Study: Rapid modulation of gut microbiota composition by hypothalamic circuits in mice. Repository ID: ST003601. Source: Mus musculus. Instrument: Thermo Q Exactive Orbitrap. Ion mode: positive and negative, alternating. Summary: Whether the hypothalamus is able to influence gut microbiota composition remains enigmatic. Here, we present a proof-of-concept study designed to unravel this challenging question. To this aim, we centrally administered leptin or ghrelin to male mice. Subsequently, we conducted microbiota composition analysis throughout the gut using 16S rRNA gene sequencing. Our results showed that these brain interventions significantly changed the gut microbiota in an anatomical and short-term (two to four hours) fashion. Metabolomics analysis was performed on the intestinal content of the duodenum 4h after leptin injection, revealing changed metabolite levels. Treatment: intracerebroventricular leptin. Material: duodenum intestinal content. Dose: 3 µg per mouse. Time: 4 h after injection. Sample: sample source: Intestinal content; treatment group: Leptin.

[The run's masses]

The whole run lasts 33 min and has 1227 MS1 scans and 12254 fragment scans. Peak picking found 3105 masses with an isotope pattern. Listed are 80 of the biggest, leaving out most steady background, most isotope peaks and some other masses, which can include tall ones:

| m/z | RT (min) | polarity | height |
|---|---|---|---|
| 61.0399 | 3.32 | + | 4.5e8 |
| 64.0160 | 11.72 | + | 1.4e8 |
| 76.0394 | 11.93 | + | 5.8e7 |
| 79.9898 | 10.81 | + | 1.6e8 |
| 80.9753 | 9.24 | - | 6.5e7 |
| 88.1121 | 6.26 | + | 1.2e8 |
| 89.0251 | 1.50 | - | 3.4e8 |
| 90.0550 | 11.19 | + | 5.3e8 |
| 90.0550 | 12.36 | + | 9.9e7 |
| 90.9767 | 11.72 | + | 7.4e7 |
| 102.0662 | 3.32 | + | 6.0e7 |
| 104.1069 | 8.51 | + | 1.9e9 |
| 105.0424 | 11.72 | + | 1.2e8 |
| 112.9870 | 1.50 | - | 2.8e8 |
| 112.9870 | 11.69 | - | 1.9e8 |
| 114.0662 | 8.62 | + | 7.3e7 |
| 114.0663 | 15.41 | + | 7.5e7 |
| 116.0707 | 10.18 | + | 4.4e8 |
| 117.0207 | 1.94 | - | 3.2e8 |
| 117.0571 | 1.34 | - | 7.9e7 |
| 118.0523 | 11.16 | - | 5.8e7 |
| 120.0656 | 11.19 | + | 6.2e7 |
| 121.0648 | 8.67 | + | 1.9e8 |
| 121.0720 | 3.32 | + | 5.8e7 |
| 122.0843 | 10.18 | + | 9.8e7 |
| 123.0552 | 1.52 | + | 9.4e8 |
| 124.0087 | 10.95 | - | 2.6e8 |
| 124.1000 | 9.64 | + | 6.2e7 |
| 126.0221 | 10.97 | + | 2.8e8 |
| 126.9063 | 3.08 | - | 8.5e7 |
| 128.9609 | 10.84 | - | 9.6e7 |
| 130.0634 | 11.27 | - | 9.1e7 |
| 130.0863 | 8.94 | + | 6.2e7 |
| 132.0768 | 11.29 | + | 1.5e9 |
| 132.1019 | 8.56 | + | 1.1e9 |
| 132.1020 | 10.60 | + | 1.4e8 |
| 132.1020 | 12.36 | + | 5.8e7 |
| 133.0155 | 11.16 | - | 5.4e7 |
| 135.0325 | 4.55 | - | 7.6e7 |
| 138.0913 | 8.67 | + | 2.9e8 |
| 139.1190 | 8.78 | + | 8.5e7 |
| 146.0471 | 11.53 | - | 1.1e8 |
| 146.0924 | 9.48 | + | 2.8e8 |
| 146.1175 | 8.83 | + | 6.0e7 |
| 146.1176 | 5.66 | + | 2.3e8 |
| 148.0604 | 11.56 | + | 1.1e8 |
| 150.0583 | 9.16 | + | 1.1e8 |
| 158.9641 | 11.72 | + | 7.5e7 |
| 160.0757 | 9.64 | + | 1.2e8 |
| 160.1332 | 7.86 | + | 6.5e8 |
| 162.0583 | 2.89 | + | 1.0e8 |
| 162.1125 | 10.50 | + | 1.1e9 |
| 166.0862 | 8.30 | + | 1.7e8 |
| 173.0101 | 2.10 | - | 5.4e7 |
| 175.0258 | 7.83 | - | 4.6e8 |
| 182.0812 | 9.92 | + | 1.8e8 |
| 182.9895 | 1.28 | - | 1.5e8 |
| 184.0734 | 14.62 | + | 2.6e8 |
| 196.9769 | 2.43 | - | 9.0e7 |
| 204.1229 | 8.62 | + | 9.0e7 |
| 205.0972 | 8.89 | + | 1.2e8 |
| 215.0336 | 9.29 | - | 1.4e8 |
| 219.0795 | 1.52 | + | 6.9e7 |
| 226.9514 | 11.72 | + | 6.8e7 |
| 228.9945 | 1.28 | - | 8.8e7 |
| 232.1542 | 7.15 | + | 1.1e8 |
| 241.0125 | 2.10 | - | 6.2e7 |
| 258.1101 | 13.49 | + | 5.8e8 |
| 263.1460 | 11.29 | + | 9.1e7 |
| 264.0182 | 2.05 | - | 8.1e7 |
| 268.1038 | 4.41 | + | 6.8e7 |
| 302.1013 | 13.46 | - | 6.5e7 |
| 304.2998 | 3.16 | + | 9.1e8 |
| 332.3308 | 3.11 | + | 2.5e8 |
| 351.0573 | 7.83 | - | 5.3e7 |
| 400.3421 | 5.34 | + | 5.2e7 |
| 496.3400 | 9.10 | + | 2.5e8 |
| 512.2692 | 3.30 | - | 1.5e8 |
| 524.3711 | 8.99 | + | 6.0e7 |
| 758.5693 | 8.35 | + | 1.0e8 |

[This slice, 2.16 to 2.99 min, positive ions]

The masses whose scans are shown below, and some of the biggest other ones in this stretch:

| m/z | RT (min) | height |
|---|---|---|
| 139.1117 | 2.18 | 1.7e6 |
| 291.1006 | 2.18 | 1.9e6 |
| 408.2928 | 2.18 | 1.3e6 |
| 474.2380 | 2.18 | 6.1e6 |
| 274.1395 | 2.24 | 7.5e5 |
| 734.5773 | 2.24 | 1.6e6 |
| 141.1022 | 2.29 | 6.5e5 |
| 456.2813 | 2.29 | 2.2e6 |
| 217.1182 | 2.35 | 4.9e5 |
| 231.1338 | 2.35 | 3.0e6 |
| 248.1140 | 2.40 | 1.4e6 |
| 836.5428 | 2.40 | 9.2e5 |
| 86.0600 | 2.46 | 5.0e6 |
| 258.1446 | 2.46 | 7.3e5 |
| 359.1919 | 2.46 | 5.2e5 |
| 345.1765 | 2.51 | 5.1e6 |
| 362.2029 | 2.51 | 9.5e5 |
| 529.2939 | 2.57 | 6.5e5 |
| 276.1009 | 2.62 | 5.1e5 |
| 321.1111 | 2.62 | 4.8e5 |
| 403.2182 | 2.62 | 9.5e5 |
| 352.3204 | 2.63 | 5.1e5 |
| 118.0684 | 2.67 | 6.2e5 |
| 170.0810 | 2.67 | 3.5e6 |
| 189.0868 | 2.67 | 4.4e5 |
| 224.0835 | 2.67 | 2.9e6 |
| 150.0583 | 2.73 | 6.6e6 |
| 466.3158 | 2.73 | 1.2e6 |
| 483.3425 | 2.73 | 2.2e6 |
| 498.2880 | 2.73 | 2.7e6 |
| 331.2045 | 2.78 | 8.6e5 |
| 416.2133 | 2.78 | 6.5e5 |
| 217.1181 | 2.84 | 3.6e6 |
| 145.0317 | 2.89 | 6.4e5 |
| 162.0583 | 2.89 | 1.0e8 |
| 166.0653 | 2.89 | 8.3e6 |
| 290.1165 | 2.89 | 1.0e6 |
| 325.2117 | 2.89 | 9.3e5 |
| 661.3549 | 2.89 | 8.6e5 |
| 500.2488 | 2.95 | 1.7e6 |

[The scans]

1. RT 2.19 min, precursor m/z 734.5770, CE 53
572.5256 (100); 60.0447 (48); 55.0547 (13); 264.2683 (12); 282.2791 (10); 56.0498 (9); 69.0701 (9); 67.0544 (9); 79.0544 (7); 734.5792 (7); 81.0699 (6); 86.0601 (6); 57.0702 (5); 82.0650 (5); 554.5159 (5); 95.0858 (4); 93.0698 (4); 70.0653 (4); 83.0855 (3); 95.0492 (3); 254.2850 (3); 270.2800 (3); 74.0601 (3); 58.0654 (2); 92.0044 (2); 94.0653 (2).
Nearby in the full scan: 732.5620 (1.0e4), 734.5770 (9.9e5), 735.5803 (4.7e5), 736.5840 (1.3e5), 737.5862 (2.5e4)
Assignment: Likely formula C40H79NO10 ([M+H]+, ion C40H80NO10+). (p = 0.92).
Fragment ions:
  m/z 55.0547 C4H7+
  m/z 56.0498 C3H6N+
  m/z 57.0702 C4H9+
  m/z 60.0447 C2H6NO+
  m/z 67.0544 C5H7+
  m/z 69.0701 C5H9+
  m/z 79.0544 C6H7+
  m/z 81.0699 C6H9+
  m/z 82.0650 C5H8N+
  m/z 86.0601 C4H8NO+
  m/z 264.2683 C18H34N+
  m/z 282.2791 C18H36NO+
  m/z 554.5159 C34H68NO4+
  m/z 572.5256 C34H70NO5+
  m/z 734.5792 C40H80NO10+ precursor

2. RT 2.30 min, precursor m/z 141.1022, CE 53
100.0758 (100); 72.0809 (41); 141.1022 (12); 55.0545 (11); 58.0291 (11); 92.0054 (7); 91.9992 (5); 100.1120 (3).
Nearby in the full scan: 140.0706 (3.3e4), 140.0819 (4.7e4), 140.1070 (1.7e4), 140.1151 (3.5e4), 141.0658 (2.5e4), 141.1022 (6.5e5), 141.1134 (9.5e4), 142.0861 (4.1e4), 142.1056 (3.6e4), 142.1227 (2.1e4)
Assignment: Ion formula C7H13N2O+; adduct and structure open. (p = 0.99).
Fragment ions:
  m/z 55.0545 C4H7+
  m/z 58.0291 C2H4NO+
  m/z 72.0809 C4H10N+
  m/z 100.0758 C5H10NO+
  m/z 141.1022 C7H13N2O+ precursor

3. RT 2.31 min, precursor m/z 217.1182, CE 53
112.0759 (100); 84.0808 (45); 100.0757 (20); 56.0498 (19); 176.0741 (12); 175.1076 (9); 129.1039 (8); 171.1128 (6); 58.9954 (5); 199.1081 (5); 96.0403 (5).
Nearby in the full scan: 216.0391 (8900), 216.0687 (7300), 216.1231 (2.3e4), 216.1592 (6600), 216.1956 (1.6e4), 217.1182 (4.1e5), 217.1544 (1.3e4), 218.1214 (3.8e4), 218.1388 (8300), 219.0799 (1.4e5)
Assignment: Likely formula C9H16N2O4 ([M+H]+, ion C9H17N2O4+). (p = 0.97).
Candidates for C9H16N2O4 [M+H]+, with the chance of each:
  2-acetamido-6-formamidohexanoic acid, CC(=O)NC(CCCCNC=O)C(=O)O (in silico), p=15%
  2,5-Bis(acetylamino)pentanoic acid, CC(=O)NCCCC(NC(C)=O)C(=O)O, p=3%
  6-acetamido-2-formamidohexanoic acid, CC(=O)NCCCCC(NC=O)C(=O)O, p=3%
  not listed, p=79%
Fragment ions:
  m/z 56.0498 C3H6N+
  m/z 84.0808 C5H10N+
  m/z 100.0757 C5H10NO+
  m/z 112.0759 C6H10NO+
  m/z 171.1128 C8H15N2O2+
  m/z 175.1076 C7H15N2O3+
  m/z 199.1081 C9H15N2O3+

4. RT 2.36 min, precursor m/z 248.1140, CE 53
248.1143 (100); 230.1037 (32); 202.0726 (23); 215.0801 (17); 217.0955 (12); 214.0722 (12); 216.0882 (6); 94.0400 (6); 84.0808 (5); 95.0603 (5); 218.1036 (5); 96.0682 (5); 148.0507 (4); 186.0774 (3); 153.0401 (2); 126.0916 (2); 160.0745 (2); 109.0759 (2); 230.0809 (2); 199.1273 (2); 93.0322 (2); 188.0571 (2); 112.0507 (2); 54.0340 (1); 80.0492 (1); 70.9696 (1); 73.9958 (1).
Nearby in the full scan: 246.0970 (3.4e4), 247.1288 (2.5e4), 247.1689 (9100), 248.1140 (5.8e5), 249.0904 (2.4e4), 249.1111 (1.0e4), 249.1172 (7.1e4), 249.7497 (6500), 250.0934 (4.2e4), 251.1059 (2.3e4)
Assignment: Ion formula probably C11H14N5O2+. (p = 0.57).
Candidates for C11H13N5O2 [M+H]+, with the chance of each:
  CC(CO)c1cn2c3nc[nH]c3c(=O)n(C)c2n1 (in silico), p=15%
  not listed, p=85%
Fragment ions:
  m/z 54.0340 C3H4N+
  m/z 80.0492 C5H6N+
  m/z 84.0808 C5H10N+
  m/z 94.0400 C4H4N3+
  m/z 95.0603 C5H7N2+
  m/z 109.0759 C6H9N2+
  m/z 112.0507 C4H6N3O+
  m/z 126.0916 C7H12NO+
  m/z 148.0507 C7H6N3O+
  m/z 153.0401 C5H5N4O2+
  m/z 186.0774 C9H8N5+
  m/z 188.0571 C8H6N5O+
  m/z 202.0726 C9H8N5O+
  m/z 214.0722 C10H8N5O+
  m/z 215.0801 C10H9N5O+•
  m/z 216.0882 C10H10N5O+
  m/z 217.0955 C10H11N5O+•
  m/z 218.1036 C10H12N5O+
  m/z 230.1037 C11H12N5O+
  m/z 248.1143 C11H14N5O2+ precursor

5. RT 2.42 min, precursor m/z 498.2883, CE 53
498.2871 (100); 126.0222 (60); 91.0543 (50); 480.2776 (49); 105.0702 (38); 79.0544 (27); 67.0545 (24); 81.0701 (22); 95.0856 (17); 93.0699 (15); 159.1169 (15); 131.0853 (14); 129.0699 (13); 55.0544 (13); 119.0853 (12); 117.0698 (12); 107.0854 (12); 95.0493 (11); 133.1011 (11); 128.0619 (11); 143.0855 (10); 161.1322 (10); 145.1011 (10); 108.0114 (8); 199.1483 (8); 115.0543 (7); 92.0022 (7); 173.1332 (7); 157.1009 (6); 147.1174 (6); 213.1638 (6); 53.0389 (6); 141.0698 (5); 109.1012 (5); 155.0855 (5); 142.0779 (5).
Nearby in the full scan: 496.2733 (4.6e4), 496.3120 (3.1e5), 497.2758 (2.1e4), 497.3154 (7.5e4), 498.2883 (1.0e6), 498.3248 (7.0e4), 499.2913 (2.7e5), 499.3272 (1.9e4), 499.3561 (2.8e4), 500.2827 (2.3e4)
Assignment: Ion formula C26H44NO6S+; adduct and structure open. (p = 1.00). Class: Steroids and steroid derivatives.
Fragment ions:
  m/z 53.0389 C4H5+
  m/z 55.0544 C4H7+
  m/z 67.0545 C5H7+
  m/z 79.0544 C6H7+
  m/z 81.0701 C6H9+
  m/z 91.0543 C7H7+
  m/z 93.0699 C7H9+
  m/z 95.0493 C6H7O+
  m/z 95.0856 C7H11+
  m/z 105.0702 C8H9+
  m/z 107.0854 C8H11+
  m/z 108.0114 C2H6NO2S+
  m/z 109.1012 C8H13+
  m/z 115.0543 C9H7+
  m/z 117.0698 C9H9+
  m/z 119.0853 C9H11+
  m/z 126.0222 C2H8NO3S+
  m/z 128.0619 C10H8+•
  m/z 129.0699 C10H9+
  m/z 131.0853 C10H11+
  m/z 133.1011 C10H13+
  m/z 141.0698 C11H9+
  m/z 143.0855 C11H11+
  m/z 145.1011 C11H13+
  m/z 147.1174 C11H15+
  m/z 155.0855 C12H11+
  m/z 157.1009 C12H13+
  m/z 159.1169 C12H15+
  m/z 161.1322 C12H17+
  m/z 173.1332 C13H17+
  m/z 199.1483 C15H19+
  m/z 213.1638 C16H21+
  m/z 480.2776 C26H42NO5S+
  m/z 498.2871 C26H44NO6S+ precursor

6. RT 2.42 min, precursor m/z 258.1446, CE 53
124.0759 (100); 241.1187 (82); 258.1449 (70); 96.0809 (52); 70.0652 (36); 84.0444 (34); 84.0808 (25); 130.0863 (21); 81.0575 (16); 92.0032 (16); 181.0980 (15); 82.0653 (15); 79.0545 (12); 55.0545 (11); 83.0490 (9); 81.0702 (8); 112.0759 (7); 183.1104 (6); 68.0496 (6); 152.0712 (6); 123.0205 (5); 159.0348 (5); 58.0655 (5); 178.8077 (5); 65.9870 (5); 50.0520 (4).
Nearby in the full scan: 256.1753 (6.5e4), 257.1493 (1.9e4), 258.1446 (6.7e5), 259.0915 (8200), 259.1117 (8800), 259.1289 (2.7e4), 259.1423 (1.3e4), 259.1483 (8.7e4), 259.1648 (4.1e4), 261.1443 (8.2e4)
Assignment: Ion formula probably C11H20N3O4+. (p = 0.78).
Fragment ions:
  m/z 55.0545 C4H7+
  m/z 58.0655 C3H8N+
  m/z 68.0496 C4H6N+
  m/z 70.0652 C4H8N+
  m/z 79.0545 C6H7+
  m/z 81.0702 C6H9+
  m/z 82.0653 C5H8N+
  m/z 83.0490 C5H7O+
  m/z 84.0444 C4H6NO+
  m/z 84.0808 C5H10N+
  m/z 96.0809 C6H10N+
  m/z 112.0759 C6H10NO+
  m/z 124.0759 C7H10NO+
  m/z 130.0863 C6H12NO2+
  m/z 152.0712 C8H10NO2+
  m/z 181.0980 C9H13N2O2+
  m/z 241.1187 C11H17N2O4+
  m/z 258.1449 C11H20N3O4+ precursor

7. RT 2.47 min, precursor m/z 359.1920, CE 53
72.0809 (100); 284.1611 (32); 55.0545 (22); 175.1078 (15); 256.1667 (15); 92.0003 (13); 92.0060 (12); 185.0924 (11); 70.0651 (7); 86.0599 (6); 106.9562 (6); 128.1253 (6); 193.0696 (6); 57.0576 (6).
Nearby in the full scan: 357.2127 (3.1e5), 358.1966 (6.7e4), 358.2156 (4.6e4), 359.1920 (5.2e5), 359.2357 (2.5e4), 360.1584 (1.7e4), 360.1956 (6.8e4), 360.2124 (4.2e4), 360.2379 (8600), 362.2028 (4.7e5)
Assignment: Likely formula C15H26N4O6 ([M+H]+, ion C15H27N4O6+). (p = 0.95).
Candidates for C15H26N4O6 [M+H]+, with the chance of each:
  CC(=O)NC(C)C(=O)NC(C)C(=O)NC(C(=O)NCC(=O)O)C(C)C (in silico), p=20%
  not listed, p=80%
Fragment ions:
  m/z 55.0545 C4H7+
  m/z 70.0651 C4H8N+
  m/z 72.0809 C4H10N+
  m/z 86.0599 C4H8NO+
  m/z 92.0003 C4N2O+•
  m/z 175.1078 C7H15N2O3+
  m/z 185.0924 C8H13N2O3+
  m/z 256.1667 C12H22N3O3+
  m/z 284.1611 C13H22N3O4+

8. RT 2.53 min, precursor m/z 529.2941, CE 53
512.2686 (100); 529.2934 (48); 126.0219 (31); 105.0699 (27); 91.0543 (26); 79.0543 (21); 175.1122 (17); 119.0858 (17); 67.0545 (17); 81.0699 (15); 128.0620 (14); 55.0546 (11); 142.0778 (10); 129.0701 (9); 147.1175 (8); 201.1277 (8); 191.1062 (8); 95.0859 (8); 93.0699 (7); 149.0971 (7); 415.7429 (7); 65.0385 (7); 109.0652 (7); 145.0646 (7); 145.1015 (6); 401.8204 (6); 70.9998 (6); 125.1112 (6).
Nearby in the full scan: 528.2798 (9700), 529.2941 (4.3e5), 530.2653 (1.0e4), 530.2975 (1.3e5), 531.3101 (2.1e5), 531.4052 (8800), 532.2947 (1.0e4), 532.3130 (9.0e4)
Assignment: Best formula C26H41NO7S as [M+NH4]+; not identified further.
Fragment ions:
  m/z 55.0546 C4H7+
  m/z 65.0385 C5H5+
  m/z 67.0545 C5H7+
  m/z 79.0543 C6H7+
  m/z 81.0699 C6H9+
  m/z 91.0543 C7H7+
  m/z 93.0699 C7H9+
  m/z 95.0859 C7H11+
  m/z 105.0699 C8H9+
  m/z 109.0652 C7H9O+
  m/z 119.0858 C9H11+
  m/z 126.0219 C2H8NO3S+
  m/z 128.0620 C10H8+•
  m/z 129.0701 C10H9+
  m/z 142.0778 C11H10+•
  m/z 145.0646 C10H9O+
  m/z 145.1015 C11H13+
  m/z 147.1175 C11H15+
  m/z 149.0971 C10H13O+
  m/z 175.1122 C12H15O+
  m/z 191.1062 C12H15O2+
  m/z 201.1277 C14H17O+
  m/z 512.2686 C26H42NO7S+
  m/z 529.2934 C26H45N2O7S+ precursor

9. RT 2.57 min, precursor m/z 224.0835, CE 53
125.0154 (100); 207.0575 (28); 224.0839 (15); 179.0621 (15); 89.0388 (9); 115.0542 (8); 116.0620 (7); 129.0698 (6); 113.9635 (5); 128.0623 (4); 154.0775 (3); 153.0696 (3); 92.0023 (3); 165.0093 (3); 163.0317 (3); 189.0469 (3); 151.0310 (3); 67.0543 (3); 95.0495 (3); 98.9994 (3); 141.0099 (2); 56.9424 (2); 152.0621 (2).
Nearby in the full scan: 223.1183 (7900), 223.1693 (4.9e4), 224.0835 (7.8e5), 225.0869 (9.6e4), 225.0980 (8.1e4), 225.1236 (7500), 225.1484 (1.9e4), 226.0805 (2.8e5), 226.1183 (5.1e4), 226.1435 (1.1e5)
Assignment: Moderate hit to Norketamine, c1ccc(Cl)c(C2(N)CCCCC2=O)c1; C12H14ClNO as [M+H]+. The formula is firmer than the structure.
Fragment ions:
  m/z 67.0543 C5H7+
  m/z 95.0495 C6H7O+
  m/z 115.0542 C9H7+
  m/z 125.0154 C7H6Cl+
  m/z 129.0698 C10H9+
  m/z 141.0099 C7H6ClO+
  m/z 151.0310 C9H8Cl+
  m/z 163.0317 C10H8Cl+
  m/z 179.0621 C11H12Cl+
  m/z 189.0469 C12H10Cl+
  m/z 207.0575 C12H12ClO+
  m/z 224.0839 C12H15ClNO+ precursor

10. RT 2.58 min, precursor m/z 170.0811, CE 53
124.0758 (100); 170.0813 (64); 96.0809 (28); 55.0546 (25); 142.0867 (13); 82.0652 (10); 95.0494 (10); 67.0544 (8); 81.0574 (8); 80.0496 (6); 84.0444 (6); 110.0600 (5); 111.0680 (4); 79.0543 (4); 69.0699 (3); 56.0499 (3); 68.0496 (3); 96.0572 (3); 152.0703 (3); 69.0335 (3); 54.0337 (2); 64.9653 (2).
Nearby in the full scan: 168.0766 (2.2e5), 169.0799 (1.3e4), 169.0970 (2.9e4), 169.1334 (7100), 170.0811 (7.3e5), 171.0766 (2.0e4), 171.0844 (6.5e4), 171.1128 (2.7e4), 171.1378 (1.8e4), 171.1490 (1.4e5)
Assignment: Ion formula C8H12NO3+; adduct and structure open. (p = 1.00).
Fragment ions:
  m/z 55.0546 C4H7+
  m/z 67.0544 C5H7+
  m/z 80.0496 C5H6N+
  m/z 82.0652 C5H8N+
  m/z 84.0444 C4H6NO+
  m/z 95.0494 C6H7O+
  m/z 96.0809 C6H10N+
  m/z 110.0600 C6H8NO+
  m/z 124.0758 C7H10NO+
  m/z 142.0867 C7H12NO2+
  m/z 170.0813 C8H12NO3+ precursor

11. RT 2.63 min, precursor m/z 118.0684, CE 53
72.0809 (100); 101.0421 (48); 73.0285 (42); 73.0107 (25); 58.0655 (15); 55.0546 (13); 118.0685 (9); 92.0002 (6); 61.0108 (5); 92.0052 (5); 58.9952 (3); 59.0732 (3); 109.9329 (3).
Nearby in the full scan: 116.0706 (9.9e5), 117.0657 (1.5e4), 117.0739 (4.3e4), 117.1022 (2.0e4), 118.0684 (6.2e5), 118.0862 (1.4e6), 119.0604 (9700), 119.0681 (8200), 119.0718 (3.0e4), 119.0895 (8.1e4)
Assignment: Likely formula C5H11NS ([M+H]+, ion C5H12NS+). (p = 0.96).
Fragment ions:
  m/z 55.0546 C4H7+
  m/z 58.0655 C3H8N+
  m/z 61.0108 C2H5S+
  m/z 72.0809 C4H10N+
  m/z 73.0107 C3H5S+
  m/z 101.0421 C5H9S+
  m/z 118.0685 C5H12NS+ precursor

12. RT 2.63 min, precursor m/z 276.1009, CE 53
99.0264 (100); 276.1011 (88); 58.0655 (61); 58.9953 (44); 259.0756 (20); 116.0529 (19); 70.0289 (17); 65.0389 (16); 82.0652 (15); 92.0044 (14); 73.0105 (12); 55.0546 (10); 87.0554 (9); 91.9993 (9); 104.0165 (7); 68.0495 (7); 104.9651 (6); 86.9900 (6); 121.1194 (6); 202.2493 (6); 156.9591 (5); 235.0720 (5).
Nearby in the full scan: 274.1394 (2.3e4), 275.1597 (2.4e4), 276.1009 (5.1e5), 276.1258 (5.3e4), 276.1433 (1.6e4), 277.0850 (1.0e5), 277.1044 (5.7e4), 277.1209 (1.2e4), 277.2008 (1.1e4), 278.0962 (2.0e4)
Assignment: Likely formula C10H17N3O4S ([M+H]+, ion C10H18N3O4S+). (p = 0.96).
Candidates for C10H17N3O4S [M+H]+, with the chance of each:
  CC1(C)NC(C(=O)NC(CC(N)=O)C(=O)O)CS1 (in silico), p=17%
  not listed, p=83%
Fragment ions:
  m/z 55.0546 C4H7+
  m/z 58.0655 C3H8N+
  m/z 58.9953 C2H3S+
  m/z 65.0389 C5H5+
  m/z 68.0495 C4H6N+
  m/z 70.0289 C3H4NO+
  m/z 73.0105 C3H5S+
  m/z 82.0652 C5H8N+
  m/z 86.9900 C3H3OS+
  m/z 87.0554 C3H7N2O+
  m/z 99.0264 C5H7S+
  m/z 104.0165 C3H6NOS+
  m/z 104.9651 C2HO3S+
  m/z 116.0529 C5H10NS+
  m/z 259.0756 C10H15N2O4S+
  m/z 276.1011 C10H18N3O4S+ precursor

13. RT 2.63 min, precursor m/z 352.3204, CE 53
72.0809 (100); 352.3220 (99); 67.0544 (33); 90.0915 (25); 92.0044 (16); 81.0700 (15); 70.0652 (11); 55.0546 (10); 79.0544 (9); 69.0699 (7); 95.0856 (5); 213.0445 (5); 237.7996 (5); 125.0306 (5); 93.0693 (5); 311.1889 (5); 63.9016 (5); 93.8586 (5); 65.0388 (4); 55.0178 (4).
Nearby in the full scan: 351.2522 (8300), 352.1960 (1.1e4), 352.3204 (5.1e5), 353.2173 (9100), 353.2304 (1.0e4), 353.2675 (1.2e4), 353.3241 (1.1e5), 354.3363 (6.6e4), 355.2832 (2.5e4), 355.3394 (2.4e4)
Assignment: Ion formula C22H42NO2+; adduct and structure open. May be an in-source fragment. (p = 1.00).
Fragment ions:
  m/z 55.0546 C4H7+
  m/z 65.0388 C5H5+
  m/z 67.0544 C5H7+
  m/z 69.0699 C5H9+
  m/z 70.0652 C4H8N+
  m/z 72.0809 C4H10N+
  m/z 79.0544 C6H7+
  m/z 81.0700 C6H9+
  m/z 90.0915 C4H12NO+
  m/z 93.0693 C7H9+
  m/z 95.0856 C7H11+
  m/z 352.3220 C22H42NO2+ precursor

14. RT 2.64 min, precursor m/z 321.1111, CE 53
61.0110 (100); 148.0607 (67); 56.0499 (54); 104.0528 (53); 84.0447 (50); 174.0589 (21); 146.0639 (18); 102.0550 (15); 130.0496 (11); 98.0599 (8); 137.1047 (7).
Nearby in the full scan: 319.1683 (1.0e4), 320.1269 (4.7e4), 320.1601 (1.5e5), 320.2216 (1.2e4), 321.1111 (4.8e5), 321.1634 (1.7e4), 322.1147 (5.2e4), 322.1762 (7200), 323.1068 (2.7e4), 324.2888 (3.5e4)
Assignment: Likely formula C12H20N2O6S ([M+H]+, ion C12H21N2O6S+). (p = 1.00). Class: Carboxylic acids and derivatives.
Candidates for C12H20N2O6S [M+H]+, with the chance of each:
  CSCCC(NC(C)=O)C(=O)NC(CCC(=O)O)C(=O)O (in silico), p=23%
  not listed, p=77%
Fragment ions:
  m/z 56.0499 C3H6N+
  m/z 61.0110 C2H5S+
  m/z 84.0447 C4H6NO+
  m/z 98.0599 C5H8NO+
  m/z 102.0550 C4H8NO2+
  m/z 104.0528 C4H10NS+
  m/z 130.0496 C5H8NO3+
  m/z 146.0639 C6H12NOS+
  m/z 148.0607 C5H10NO4+
  m/z 174.0589 C7H12NO2S+

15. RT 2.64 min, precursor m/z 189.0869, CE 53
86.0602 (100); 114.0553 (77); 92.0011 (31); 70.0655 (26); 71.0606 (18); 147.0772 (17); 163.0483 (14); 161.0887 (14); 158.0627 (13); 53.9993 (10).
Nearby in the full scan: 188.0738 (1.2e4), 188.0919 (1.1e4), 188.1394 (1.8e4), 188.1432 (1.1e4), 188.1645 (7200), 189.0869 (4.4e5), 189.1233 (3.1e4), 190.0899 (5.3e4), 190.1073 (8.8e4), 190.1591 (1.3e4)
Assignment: Likely formula C7H12N2O4 ([M+H]+, ion C7H13N2O4+). (p = 0.97).
Candidates for C7H12N2O4 [M+H]+, with the chance of each:
  2-[[(2R)-2-acetamidopropanoyl]amino]acetic acid, CC(=O)NC(C)C(=O)NCC(=O)O, p=16%
  not listed, p=84%
Fragment ions:
  m/z 70.0655 C4H8N+
  m/z 71.0606 C3H7N2+
  m/z 86.0602 C4H8NO+
  m/z 92.0011 C4N2O+•
  m/z 114.0553 C5H8NO2+
  m/z 147.0772 C5H11N2O3+

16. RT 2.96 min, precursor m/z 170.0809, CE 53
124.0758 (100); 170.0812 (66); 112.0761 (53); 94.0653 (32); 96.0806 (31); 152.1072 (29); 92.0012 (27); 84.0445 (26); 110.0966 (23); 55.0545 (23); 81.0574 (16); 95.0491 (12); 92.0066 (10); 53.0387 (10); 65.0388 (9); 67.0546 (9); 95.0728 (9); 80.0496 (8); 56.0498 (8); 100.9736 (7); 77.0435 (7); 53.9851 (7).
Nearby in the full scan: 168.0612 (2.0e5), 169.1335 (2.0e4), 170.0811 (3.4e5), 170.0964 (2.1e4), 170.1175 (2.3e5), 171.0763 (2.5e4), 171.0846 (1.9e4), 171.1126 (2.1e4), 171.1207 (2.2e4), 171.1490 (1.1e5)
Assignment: Ion formula probably C8H12NO3+. (p = 0.85).
Fragment ions:
  m/z 53.0387 C4H5+
  m/z 55.0545 C4H7+
  m/z 56.0498 C3H6N+
  m/z 65.0388 C5H5+
  m/z 67.0546 C5H7+
  m/z 80.0496 C5H6N+
  m/z 84.0445 C4H6NO+
  m/z 94.0653 C6H8N+
  m/z 95.0491 C6H7O+
  m/z 96.0806 C6H10N+
  m/z 112.0761 C6H10NO+
  m/z 124.0758 C7H10NO+
  m/z 170.0812 C8H12NO3+ precursor

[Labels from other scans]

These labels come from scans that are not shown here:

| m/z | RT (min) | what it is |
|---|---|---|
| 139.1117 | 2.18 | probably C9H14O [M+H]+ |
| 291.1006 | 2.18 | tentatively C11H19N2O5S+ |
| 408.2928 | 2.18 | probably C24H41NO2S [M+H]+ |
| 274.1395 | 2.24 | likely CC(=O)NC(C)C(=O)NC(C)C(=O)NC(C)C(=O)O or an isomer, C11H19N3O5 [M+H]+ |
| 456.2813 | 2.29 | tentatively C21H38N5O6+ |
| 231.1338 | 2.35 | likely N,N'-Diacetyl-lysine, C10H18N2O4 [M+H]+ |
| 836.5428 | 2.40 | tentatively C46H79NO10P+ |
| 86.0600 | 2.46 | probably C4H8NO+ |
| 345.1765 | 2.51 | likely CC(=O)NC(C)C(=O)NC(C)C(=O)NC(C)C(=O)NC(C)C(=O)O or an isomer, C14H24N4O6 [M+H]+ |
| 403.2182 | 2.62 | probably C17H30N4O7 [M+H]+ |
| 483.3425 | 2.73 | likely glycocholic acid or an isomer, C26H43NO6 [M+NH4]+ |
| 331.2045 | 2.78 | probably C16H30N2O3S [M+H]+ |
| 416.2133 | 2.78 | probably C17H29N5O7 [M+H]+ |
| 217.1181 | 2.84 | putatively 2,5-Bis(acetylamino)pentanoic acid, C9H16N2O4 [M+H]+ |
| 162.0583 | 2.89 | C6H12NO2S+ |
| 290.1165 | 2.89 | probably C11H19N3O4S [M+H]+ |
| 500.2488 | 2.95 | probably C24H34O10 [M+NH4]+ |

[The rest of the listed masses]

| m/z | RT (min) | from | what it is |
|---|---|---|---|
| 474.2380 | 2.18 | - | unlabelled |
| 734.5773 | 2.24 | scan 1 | probably C40H79NO10 [M+H]+ |
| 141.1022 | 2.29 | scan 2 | C7H13N2O+ |
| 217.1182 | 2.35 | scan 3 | probably C9H16N2O4 [M+H]+ |
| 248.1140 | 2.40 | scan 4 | tentatively C11H14N5O2+ |
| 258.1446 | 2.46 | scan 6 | tentatively C11H20N3O4+ |
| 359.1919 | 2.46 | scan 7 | probably C15H26N4O6 [M+H]+ |
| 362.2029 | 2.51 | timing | probably [M+NH4]+ of the molecule that gives 345.1765 (C14H24N4O6) |
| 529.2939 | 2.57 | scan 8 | probably C26H41NO7S [M+NH4]+ |
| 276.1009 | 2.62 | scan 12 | probably C10H17N3O4S [M+H]+ |
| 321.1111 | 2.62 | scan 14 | probably C12H20N2O6S [M+H]+ |
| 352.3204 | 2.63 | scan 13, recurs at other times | C22H42NO2+ (perhaps background, or a peak's tail) |
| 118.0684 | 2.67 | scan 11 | probably C5H11NS [M+H]+ |
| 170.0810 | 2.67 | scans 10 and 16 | C8H12NO3+ |
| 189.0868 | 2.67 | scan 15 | probably C7H12N2O4 [M+H]+ |
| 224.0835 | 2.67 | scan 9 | tentatively Norketamine or an isomer, C12H14ClNO [M+H]+ |
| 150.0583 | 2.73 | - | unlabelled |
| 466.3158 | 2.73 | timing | probably [M+H]+ of the molecule that gives 483.3425 (likely glycocholic acid or an isomer) |
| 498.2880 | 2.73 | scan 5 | C26H44NO6S+ |
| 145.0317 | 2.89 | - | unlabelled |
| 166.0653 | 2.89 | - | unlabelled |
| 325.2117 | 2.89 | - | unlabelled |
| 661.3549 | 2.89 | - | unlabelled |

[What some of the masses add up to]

- At 2.51 min, 2 masses probably come from one molecule, likely CC(=O)NC(C)C(=O)NC(C)C(=O)NC(C)C(=O)NC(C)C(=O)O or an isomer (C14H24N4O6): 345.1765 [M+H]+ and 362.2029 [M+NH4]+.
- At 2.73 min, 2 masses probably come from one molecule, likely glycocholic acid or an isomer (C26H43NO6): 483.3425 [M+NH4]+ and 466.3158 [M+H]+.